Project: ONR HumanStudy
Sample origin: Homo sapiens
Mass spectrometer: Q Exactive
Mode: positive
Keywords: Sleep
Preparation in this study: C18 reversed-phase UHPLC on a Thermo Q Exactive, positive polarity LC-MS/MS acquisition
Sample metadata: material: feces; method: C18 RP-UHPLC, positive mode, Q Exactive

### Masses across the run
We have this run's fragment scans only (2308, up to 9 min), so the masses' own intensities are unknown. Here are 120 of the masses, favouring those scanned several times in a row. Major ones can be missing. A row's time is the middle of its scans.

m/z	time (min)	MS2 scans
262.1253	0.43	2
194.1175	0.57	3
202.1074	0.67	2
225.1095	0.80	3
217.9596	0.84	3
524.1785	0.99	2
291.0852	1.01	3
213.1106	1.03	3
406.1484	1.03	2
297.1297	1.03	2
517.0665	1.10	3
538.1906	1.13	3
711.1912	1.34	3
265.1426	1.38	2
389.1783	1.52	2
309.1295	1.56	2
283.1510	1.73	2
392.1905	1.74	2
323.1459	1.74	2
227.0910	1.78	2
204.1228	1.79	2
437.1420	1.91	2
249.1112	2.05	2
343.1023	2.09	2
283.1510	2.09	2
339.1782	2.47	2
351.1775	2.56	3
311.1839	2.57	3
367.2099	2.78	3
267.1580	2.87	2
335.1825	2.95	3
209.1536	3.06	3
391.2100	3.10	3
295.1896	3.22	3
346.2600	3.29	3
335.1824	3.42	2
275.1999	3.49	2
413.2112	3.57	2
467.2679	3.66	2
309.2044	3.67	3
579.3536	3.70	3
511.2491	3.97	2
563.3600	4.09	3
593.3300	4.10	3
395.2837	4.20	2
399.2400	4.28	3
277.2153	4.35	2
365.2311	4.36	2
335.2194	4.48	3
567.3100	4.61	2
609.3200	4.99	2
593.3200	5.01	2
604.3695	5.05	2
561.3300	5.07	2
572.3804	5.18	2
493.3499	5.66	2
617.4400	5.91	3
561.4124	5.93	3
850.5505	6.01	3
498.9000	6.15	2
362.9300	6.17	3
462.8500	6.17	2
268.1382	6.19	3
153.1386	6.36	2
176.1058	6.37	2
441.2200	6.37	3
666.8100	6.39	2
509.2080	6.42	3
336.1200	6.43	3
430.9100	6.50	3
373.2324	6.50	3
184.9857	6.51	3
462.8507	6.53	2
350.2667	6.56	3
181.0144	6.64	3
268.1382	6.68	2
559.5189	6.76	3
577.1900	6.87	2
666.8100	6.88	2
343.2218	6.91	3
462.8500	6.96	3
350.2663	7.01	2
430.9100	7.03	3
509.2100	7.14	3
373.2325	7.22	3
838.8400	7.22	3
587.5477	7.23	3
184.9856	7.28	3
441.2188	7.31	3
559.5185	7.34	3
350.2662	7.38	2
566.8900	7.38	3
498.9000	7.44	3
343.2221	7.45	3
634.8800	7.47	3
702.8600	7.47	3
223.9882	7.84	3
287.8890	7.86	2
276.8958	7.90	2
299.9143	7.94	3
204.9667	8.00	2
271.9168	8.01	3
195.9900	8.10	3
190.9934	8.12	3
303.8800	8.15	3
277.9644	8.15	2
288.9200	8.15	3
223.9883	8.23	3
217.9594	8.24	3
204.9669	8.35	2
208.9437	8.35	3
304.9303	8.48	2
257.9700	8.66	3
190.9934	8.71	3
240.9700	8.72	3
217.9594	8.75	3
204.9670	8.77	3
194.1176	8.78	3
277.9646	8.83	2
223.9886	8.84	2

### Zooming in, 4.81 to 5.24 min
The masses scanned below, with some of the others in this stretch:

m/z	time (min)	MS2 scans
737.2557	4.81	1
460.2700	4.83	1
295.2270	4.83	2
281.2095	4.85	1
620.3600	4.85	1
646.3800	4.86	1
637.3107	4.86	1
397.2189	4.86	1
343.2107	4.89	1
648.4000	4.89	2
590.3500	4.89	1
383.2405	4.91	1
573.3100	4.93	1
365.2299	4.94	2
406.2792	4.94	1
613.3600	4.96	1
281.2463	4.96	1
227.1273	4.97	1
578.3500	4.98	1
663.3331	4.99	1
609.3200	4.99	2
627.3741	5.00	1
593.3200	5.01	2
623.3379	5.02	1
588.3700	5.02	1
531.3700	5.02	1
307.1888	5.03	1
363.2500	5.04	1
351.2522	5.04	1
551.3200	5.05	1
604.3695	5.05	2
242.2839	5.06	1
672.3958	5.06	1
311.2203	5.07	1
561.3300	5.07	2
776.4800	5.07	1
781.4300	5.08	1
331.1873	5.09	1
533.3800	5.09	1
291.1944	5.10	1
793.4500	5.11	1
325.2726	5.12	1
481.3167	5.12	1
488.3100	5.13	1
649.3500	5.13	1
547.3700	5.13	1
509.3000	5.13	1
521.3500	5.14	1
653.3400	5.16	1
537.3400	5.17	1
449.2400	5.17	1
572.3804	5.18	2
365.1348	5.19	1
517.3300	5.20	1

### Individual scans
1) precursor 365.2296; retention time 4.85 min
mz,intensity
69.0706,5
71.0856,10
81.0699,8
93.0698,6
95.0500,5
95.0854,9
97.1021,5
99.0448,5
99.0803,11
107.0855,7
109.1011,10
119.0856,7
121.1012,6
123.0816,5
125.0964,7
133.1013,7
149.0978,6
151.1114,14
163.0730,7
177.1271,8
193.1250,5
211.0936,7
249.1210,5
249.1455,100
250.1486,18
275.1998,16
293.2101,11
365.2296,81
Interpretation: Ion formula probably C21H33O5+. This spectrum alone may not be enough to confirm it.

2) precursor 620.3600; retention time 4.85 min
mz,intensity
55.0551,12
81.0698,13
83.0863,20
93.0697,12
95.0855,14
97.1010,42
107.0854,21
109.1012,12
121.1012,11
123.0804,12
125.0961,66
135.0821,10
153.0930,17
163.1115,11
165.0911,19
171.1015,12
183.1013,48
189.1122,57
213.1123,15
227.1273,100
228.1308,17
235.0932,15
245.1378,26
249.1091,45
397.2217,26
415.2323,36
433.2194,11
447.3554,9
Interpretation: Ion formula probably C30H54NO12+.
Peak formulas, by exact mass: 55.0551 C4H7+; 81.0698 C6H9+; 83.0863 C6H11+; 93.0697 C7H9+; 95.0855 C7H11+; 97.1010 C7H13+; 107.0854 C8H11+; 109.1012 C8H13+; 121.1012 C9H13+; 163.1115 C11H15O+; 165.0911 C10H13O2+; 171.1015 C9H15O3+; 183.1013 C10H15O3+; 189.1122 C9H17O4+; 213.1123 C11H17O4+; 227.1273 C12H19O4+; 245.1378 C12H21O5+; 397.2217 C21H33O7+; 415.2323 C21H35O8+

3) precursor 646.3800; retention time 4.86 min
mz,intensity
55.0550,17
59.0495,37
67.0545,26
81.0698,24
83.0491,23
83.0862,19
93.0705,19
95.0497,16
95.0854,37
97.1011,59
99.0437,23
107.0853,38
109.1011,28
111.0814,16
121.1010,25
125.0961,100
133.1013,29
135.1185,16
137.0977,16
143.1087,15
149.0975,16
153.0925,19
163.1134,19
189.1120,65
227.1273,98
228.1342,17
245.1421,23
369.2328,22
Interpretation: Ion formula probably C32H56NO12+. This ion alone may not settle the call.
Peak formulas, by exact mass: 55.0550 C4H7+; 59.0495 C3H7O+; 67.0545 C5H7+; 81.0698 C6H9+; 83.0491 C5H7O+; 83.0862 C6H11+; 93.0705 C7H9+; 95.0497 C6H7O+; 95.0854 C7H11+; 97.1011 C7H13+; 99.0437 C5H7O2+; 107.0853 C8H11+; 109.1011 C8H13+; 111.0814 C7H11O+; 121.1010 C9H13+; 133.1013 C10H13+; 189.1120 C9H17O4+; 227.1273 C12H19O4+; 245.1421 C15H19NO2+•

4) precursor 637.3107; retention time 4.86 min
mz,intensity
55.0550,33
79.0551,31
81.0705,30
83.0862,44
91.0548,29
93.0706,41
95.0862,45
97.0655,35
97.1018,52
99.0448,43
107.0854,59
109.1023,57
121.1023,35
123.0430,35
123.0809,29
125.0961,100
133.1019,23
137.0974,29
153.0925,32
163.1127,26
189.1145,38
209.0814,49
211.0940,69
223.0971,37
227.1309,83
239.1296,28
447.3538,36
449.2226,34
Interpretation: Small ions: 163.1127 C11H15O+, 133.1019 C10H13+, 109.1023 C8H13+, 107.0854 C8H11+, 99.0448 C5H7O2+, 97.1018 C7H13+, 97.0655 C6H9O+, 95.0862 C7H11+, 93.0706 C7H9+, 91.0548 C7H7+, 83.0862 C6H11+, 81.0705 C6H9+, 79.0551 C6H7+, 55.0550 C4H7+.

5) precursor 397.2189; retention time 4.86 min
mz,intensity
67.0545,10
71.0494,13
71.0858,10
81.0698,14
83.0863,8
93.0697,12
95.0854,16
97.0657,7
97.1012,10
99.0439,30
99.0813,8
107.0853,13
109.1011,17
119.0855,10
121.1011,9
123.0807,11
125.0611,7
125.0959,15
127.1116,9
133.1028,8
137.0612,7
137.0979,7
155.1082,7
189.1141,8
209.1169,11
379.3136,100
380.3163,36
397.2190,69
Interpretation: Small ions: 121.1011 C9H13+, 119.0855 C9H11+, 109.1011 C8H13+, 107.0853 C8H11+, 99.0813 C6H11O+, 97.1012 C7H13+, 97.0657 C6H9O+, 95.0854 C7H11+, 93.0697 C7H9+, 83.0863 C6H11+, 81.0698 C6H9+, 71.0858 C5H11+, 67.0545 C5H7+.

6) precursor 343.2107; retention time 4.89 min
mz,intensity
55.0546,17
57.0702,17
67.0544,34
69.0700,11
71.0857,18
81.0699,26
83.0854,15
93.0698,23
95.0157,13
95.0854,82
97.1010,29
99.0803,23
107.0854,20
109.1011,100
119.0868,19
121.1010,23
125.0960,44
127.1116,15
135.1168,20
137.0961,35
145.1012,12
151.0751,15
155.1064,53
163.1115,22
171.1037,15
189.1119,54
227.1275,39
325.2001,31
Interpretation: The ion is C18H31O6+.
Peak formulas, by exact mass: 55.0546 C4H7+; 57.0702 C4H9+; 67.0544 C5H7+; 69.0700 C5H9+; 71.0857 C5H11+; 81.0699 C6H9+; 83.0854 C6H11+; 93.0698 C7H9+; 95.0854 C7H11+; 97.1010 C7H13+; 99.0803 C6H11O+; 107.0854 C8H11+; 109.1011 C8H13+; 121.1010 C9H13+; 127.1116 C8H15O+; 135.1168 C10H15+; 137.0961 C9H13O+; 145.1012 C11H13+; 151.0751 C9H11O2+ (loss of C9H20O4); 155.1064 C9H15O2+ (loss of C9H16O4); 163.1115 C11H15O+ (loss of C7H16O5); 189.1119 C9H17O4+ (loss of C9H14O2); 227.1275 C12H19O4+ (loss of C6H12O2); 325.2001 C18H29O5+ (loss of H2O)

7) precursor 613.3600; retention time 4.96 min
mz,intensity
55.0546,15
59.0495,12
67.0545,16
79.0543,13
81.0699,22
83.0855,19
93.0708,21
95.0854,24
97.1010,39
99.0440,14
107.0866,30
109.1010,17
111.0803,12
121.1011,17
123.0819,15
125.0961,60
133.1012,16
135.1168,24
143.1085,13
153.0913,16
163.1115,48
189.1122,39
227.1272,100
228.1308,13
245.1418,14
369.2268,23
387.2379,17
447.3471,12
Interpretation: Ion C32H53O11+, likely [M+H]+ of C32H52O11; structure open.
Peak formulas, by exact mass: 55.0546 C4H7+; 59.0495 C3H7O+; 67.0545 C5H7+; 79.0543 C6H7+; 81.0699 C6H9+; 83.0855 C6H11+; 93.0708 C7H9+; 95.0854 C7H11+; 97.1010 C7H13+; 99.0440 C5H7O2+; 109.1010 C8H13+; 111.0803 C7H11O+; 121.1011 C9H13+; 133.1012 C10H13+; 135.1168 C10H15+; 153.0913 C9H13O2+; 163.1115 C11H15O+; 189.1122 C9H17O4+; 227.1272 C12H19O4+; 369.2268 C20H33O6+; 387.2379 C20H35O7+; 447.3471 C28H47O4+ (loss of C4H6O7)

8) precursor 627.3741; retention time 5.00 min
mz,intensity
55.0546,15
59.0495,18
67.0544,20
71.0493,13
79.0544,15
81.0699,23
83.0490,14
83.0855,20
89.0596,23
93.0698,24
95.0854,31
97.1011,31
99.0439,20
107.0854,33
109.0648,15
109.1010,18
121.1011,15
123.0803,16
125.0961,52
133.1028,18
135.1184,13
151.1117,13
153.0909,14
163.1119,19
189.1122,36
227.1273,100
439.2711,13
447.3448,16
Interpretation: Small ions: 121.1011 C9H13+, 109.1010 C8H13+, 107.0854 C8H11+, 97.1011 C7H13+, 95.0854 C7H11+, 93.0698 C7H9+, 89.0596 C4H9O2+, 83.0855 C6H11+, 81.0699 C6H9+, 79.0544 C6H7+, 67.0544 C5H7+, 59.0495 C3H7O+, 55.0546 C4H7+. Tentative formulas, best first: C33H55O11+ 0.23.

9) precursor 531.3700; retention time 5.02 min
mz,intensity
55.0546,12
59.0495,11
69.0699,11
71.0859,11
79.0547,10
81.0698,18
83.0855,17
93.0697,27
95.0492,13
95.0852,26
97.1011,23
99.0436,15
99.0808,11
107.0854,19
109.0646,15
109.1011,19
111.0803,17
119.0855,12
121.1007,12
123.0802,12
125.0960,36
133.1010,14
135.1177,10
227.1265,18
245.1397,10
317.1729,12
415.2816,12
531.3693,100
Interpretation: Small ions: 135.1177 C10H15+, 133.1010 C10H13+, 121.1007 C9H13+, 119.0855 C9H11+, 109.1011 C8H13+, 107.0854 C8H11+, 97.1011 C7H13+, 95.0852 C7H11+, 93.0697 C7H9+, 83.0855 C6H11+, 81.0698 C6H9+, 79.0547 C6H7+, 71.0859 C5H11+, 69.0699 C5H9+, 59.0495 C3H7O+, 55.0546 C4H7+. Tentative formulas, best first: C32H51O6+ 0.36.

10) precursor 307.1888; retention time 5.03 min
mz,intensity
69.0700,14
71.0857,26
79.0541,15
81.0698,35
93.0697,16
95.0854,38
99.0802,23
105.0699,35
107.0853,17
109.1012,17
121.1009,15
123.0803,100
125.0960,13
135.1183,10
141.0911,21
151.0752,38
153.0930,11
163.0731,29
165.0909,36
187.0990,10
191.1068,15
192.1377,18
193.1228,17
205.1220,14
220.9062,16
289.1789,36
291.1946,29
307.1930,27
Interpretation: The ion is C18H27O4+.
Peak formulas, by exact mass: 69.0700 C5H9+; 71.0857 C5H11+; 79.0541 C6H7+; 81.0698 C6H9+; 93.0697 C7H9+; 95.0854 C7H11+; 99.0802 C6H11O+; 105.0699 C8H9+; 107.0853 C8H11+; 109.1012 C8H13+ (loss of C10H14O4); 121.1009 C9H13+ (loss of C9H14O4); 141.0911 C8H13O2+ (loss of C10H14O2); 151.0752 C9H11O2+ (loss of C9H16O2); 165.0909 C10H13O2+ (loss of C8H14O2); 191.1068 C12H15O2+ (loss of C6H12O2); 193.1228 C12H17O2+ (loss of C6H10O2); 205.1220 C13H17O2+ (loss of C5H10O2); 289.1789 C18H25O3+ (loss of H2O); 307.1930 C18H27O4+ (precursor)

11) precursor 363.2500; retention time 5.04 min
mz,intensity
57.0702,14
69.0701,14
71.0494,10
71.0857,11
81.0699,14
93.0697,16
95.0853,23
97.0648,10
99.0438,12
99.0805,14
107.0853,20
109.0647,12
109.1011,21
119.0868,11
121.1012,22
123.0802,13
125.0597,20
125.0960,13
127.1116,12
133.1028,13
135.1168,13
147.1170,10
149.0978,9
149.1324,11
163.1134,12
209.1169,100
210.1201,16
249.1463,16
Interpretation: The ion is C22H35O4+.
Peak formulas, by exact mass: 57.0702 C4H9+; 69.0701 C5H9+; 71.0494 C4H7O+; 71.0857 C5H11+; 81.0699 C6H9+; 93.0697 C7H9+; 95.0853 C7H11+; 97.0648 C6H9O+; 99.0438 C5H7O2+; 99.0805 C6H11O+; 107.0853 C8H11+; 109.0647 C7H9O+; 109.1011 C8H13+; 121.1012 C9H13+; 125.0597 C7H9O2+; 127.1116 C8H15O+; 135.1168 C10H15+; 147.1170 C11H15+; 149.1324 C11H17+; 209.1169 C12H17O3+ (loss of C10H18O)

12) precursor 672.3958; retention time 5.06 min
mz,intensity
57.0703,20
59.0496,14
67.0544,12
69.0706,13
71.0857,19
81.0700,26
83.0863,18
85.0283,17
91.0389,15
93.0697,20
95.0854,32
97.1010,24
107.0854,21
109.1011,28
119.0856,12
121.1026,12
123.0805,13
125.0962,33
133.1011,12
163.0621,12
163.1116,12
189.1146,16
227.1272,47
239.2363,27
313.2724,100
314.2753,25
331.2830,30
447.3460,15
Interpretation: Small ions: 133.1011 C10H13+, 119.0856 C9H11+, 109.1011 C8H13+, 107.0854 C8H11+, 97.1010 C7H13+, 95.0854 C7H11+, 93.0697 C7H9+, 91.0389 C3H7O3+, 85.0283 C4H5O2+, 83.0863 C6H11+, 81.0700 C6H9+, 71.0857 C5H11+, 69.0706 C5H9+, 67.0544 C5H7+, 59.0496 C3H7O+, 57.0703 C4H9+. Tentative formulas, best first: C34H58NO12+ 0.21.

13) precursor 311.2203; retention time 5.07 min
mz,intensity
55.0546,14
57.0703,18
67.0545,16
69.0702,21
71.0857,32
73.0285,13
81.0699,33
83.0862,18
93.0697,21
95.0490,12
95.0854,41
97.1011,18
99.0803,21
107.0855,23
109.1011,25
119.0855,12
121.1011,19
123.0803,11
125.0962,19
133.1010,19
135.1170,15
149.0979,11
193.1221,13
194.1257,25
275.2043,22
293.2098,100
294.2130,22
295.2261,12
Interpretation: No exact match. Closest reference: 8-hydroxy-8-(3-octyloxiran-2-yl)octanoic acid, CCCCCCCCC1OC1C(O)CCCCCCC(=O)O ([M+H-H2O]+ 297.2424), shifted by +13.9793 (+O -H2). Ion formula C18H31O4+. The link is tentative.
Peak formulas, by exact mass: 55.0546 C4H7+; 57.0703 C4H9+; 67.0545 C5H7+; 69.0702 C5H9+; 71.0857 C5H11+; 81.0699 C6H9+; 83.0862 C6H11+; 93.0697 C7H9+; 95.0490 C6H7O+; 95.0854 C7H11+; 97.1011 C7H13+; 99.0803 C6H11O+; 107.0855 C8H11+; 109.1011 C8H13+; 119.0855 C9H11+ (loss of C9H20O4); 121.1011 C9H13+ (loss of C9H18O4); 135.1170 C10H15+ (loss of C8H16O4); 193.1221 C12H17O2+ (loss of C6H14O2); 293.2098 C18H29O3+ (loss of H2O)

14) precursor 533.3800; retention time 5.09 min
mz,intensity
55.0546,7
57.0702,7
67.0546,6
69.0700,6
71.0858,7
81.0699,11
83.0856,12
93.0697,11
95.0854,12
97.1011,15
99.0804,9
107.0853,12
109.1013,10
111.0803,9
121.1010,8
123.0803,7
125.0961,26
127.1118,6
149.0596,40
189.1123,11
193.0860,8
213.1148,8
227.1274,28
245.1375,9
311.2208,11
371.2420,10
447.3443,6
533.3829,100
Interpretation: Small ions: 121.1010 C9H13+, 109.1013 C8H13+, 107.0853 C8H11+, 97.1011 C7H13+, 95.0854 C7H11+, 93.0697 C7H9+, 83.0856 C6H11+, 81.0699 C6H9+, 71.0858 C5H11+, 69.0700 C5H9+, 67.0546 C5H7+, 57.0702 C4H9+, 55.0546 C4H7+. Tentative formulas, best first: C27H53N2O8+ 0.19; C32H53O6+ 0.08.

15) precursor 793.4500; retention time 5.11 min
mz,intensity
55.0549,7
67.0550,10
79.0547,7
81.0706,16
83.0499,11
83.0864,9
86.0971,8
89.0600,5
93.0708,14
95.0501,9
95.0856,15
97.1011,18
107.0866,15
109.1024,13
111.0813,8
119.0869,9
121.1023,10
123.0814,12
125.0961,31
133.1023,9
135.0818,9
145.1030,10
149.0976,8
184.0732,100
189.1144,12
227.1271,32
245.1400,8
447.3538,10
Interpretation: Small ions: 111.0813 C7H11O+, 107.0866 C8H11+, 97.1011 C7H13+, 95.0856 C7H11+, 95.0501 C6H7O+, 93.0708 C7H9+, 89.0600 C4H9O2+, 86.0971 C5H12N+, 83.0864 C6H11+, 83.0499 C5H7O+, 81.0706 C6H9+, 79.0547 C6H7+, 67.0550 C5H7+, 55.0549 C4H7+.

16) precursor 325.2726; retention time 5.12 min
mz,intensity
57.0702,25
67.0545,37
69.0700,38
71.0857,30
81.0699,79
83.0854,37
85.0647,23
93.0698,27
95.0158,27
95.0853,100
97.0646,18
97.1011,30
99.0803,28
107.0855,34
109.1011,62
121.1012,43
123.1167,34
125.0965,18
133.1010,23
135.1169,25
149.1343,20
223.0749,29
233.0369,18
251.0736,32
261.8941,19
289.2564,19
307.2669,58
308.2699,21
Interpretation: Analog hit: FA 16:1 | [M+H-H2O]+ | delta +88.0524 | +C4H8O2. That gives C20H37O3+. Treat the relationship as a lead only.
Peak formulas, by exact mass: 57.0702 C4H9+; 67.0545 C5H7+; 69.0700 C5H9+; 71.0857 C5H11+; 81.0699 C6H9+; 83.0854 C6H11+; 85.0647 C5H9O+; 93.0698 C7H9+; 95.0853 C7H11+; 97.0646 C6H9O+; 97.1011 C7H13+; 99.0803 C6H11O+; 107.0855 C8H11+; 109.1011 C8H13+; 121.1012 C9H13+; 123.1167 C9H15+; 133.1010 C10H13+; 135.1169 C10H15+ (loss of C10H22O3)

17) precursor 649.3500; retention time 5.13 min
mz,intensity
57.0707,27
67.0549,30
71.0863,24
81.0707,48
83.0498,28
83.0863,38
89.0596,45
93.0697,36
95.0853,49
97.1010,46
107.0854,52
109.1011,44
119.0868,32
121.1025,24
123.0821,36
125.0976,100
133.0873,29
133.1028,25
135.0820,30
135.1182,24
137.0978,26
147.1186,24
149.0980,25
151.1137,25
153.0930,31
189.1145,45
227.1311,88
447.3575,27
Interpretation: Small ions: 109.1011 C8H13+, 107.0854 C8H11+, 97.1010 C7H13+, 95.0853 C7H11+, 93.0697 C7H9+, 89.0596 C4H9O2+, 83.0863 C6H11+, 83.0498 C5H7O+, 81.0707 C6H9+, 71.0863 C5H11+, 67.0549 C5H7+, 57.0707 C4H9+.

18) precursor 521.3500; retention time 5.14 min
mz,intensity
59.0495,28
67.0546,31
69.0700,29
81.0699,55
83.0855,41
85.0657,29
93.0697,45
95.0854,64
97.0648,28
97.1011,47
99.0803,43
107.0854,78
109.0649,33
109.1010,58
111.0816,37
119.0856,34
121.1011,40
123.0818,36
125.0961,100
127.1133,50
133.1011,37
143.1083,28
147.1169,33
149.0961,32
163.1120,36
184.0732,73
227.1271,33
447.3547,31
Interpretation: Small ions: 147.1169 C11H15+, 133.1011 C10H13+, 121.1011 C9H13+, 119.0856 C9H11+, 109.1010 C8H13+, 107.0854 C8H11+, 97.1011 C7H13+, 95.0854 C7H11+, 93.0697 C7H9+, 85.0657 C5H9O+, 83.0855 C6H11+, 81.0699 C6H9+, 69.0700 C5H9+, 67.0546 C5H7+, 59.0495 C3H7O+. Tentative formulas, best first: C30H49O7+ 0.15.

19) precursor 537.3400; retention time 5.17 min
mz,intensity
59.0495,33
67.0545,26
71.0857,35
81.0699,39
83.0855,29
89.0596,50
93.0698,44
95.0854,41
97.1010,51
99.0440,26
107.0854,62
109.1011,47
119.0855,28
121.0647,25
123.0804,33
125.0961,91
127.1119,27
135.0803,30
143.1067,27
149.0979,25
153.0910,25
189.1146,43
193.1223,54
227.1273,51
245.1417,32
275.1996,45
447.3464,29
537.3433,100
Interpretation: The ion is C30H49O8+.
Peak formulas, by exact mass: 59.0495 C3H7O+; 67.0545 C5H7+; 71.0857 C5H11+; 81.0699 C6H9+; 83.0855 C6H11+; 93.0698 C7H9+; 95.0854 C7H11+; 97.1010 C7H13+; 99.0440 C5H7O2+; 107.0854 C8H11+; 109.1011 C8H13+; 119.0855 C9H11+; 121.0647 C8H9O+; 127.1119 C8H15O+; 135.0803 C9H11O+; 143.1067 C8H15O2+; 153.0910 C9H13O2+; 193.1223 C12H17O2+; 227.1273 C12H19O4+; 275.1996 C18H27O2+; 447.3464 C28H47O4+ (loss of C2H2O4); 537.3433 C30H49O8+ (precursor)

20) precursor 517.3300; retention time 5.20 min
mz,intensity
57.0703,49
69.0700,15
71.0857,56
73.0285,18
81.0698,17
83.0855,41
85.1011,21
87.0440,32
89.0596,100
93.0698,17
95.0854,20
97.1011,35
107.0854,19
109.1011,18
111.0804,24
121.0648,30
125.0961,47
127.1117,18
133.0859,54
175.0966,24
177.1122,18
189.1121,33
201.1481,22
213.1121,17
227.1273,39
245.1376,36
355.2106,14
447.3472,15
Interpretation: Small ions: 109.1011 C8H13+, 107.0854 C8H11+, 97.1011 C7H13+, 95.0854 C7H11+, 93.0698 C7H9+, 89.0596 C4H9O2+, 87.0440 C4H7O2+, 85.1011 C6H13+, 83.0855 C6H11+, 81.0698 C6H9+, 73.0285 C3H5O2+, 71.0857 C5H11+, 69.0700 C5H9+, 57.0703 C4H9+. Tentative formulas, best first: C26H49N2O6S+ 0.09.

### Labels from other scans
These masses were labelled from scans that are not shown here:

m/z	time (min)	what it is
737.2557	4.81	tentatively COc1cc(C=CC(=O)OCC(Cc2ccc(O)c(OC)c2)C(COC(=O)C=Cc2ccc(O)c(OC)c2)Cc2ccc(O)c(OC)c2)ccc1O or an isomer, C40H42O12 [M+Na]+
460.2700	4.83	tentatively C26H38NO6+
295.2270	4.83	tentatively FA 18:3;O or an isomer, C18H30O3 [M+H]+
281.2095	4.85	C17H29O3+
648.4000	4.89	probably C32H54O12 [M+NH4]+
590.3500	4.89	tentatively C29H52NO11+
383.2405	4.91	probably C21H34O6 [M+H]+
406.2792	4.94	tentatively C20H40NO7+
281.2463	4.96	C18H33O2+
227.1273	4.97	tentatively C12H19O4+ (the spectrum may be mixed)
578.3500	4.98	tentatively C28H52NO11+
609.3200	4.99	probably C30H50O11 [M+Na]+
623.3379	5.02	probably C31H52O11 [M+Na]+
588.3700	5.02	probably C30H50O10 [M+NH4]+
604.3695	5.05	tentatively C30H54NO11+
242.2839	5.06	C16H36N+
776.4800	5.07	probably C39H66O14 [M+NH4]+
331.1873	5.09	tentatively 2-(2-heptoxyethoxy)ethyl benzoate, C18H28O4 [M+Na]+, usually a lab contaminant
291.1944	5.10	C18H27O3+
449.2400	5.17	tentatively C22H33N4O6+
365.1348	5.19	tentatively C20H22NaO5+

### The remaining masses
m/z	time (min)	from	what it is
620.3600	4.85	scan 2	tentatively C30H54NO12+
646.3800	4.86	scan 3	tentatively C32H56NO12+
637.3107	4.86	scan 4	unknown
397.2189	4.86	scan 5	unknown
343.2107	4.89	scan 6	C18H31O6+
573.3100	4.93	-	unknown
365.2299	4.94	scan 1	tentatively C21H33O5+
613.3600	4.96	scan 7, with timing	probably [M+H-H2O]+ of the molecule that gives 648.4000 (C32H54O12)
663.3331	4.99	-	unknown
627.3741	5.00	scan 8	unknown
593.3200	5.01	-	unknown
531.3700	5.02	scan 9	unknown
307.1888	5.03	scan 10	C18H27O4+
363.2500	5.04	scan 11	C22H35O4+
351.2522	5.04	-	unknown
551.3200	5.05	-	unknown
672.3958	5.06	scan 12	unknown
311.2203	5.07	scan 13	C18H31O4+
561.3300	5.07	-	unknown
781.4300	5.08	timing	probably [M+Na]+ of the molecule that gives 776.4800 (C39H66O14)
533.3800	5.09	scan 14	unknown
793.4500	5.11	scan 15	unknown
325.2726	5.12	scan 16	C20H37O3+
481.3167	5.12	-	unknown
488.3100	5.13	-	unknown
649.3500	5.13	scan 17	unknown
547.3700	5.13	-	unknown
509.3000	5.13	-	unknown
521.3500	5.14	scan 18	unknown
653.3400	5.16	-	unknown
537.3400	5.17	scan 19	C30H49O8+
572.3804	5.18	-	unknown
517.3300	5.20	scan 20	unknown

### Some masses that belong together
- At 4.89 min, 2 masses probably come from one molecule, C32H54O12: 648.4000 [M+NH4]+ and 613.3600 [M+H-H2O]+.
- At 5.07 min, 2 masses probably come from one molecule, C39H66O14: 776.4800 [M+NH4]+ and 781.4300 [M+Na]+.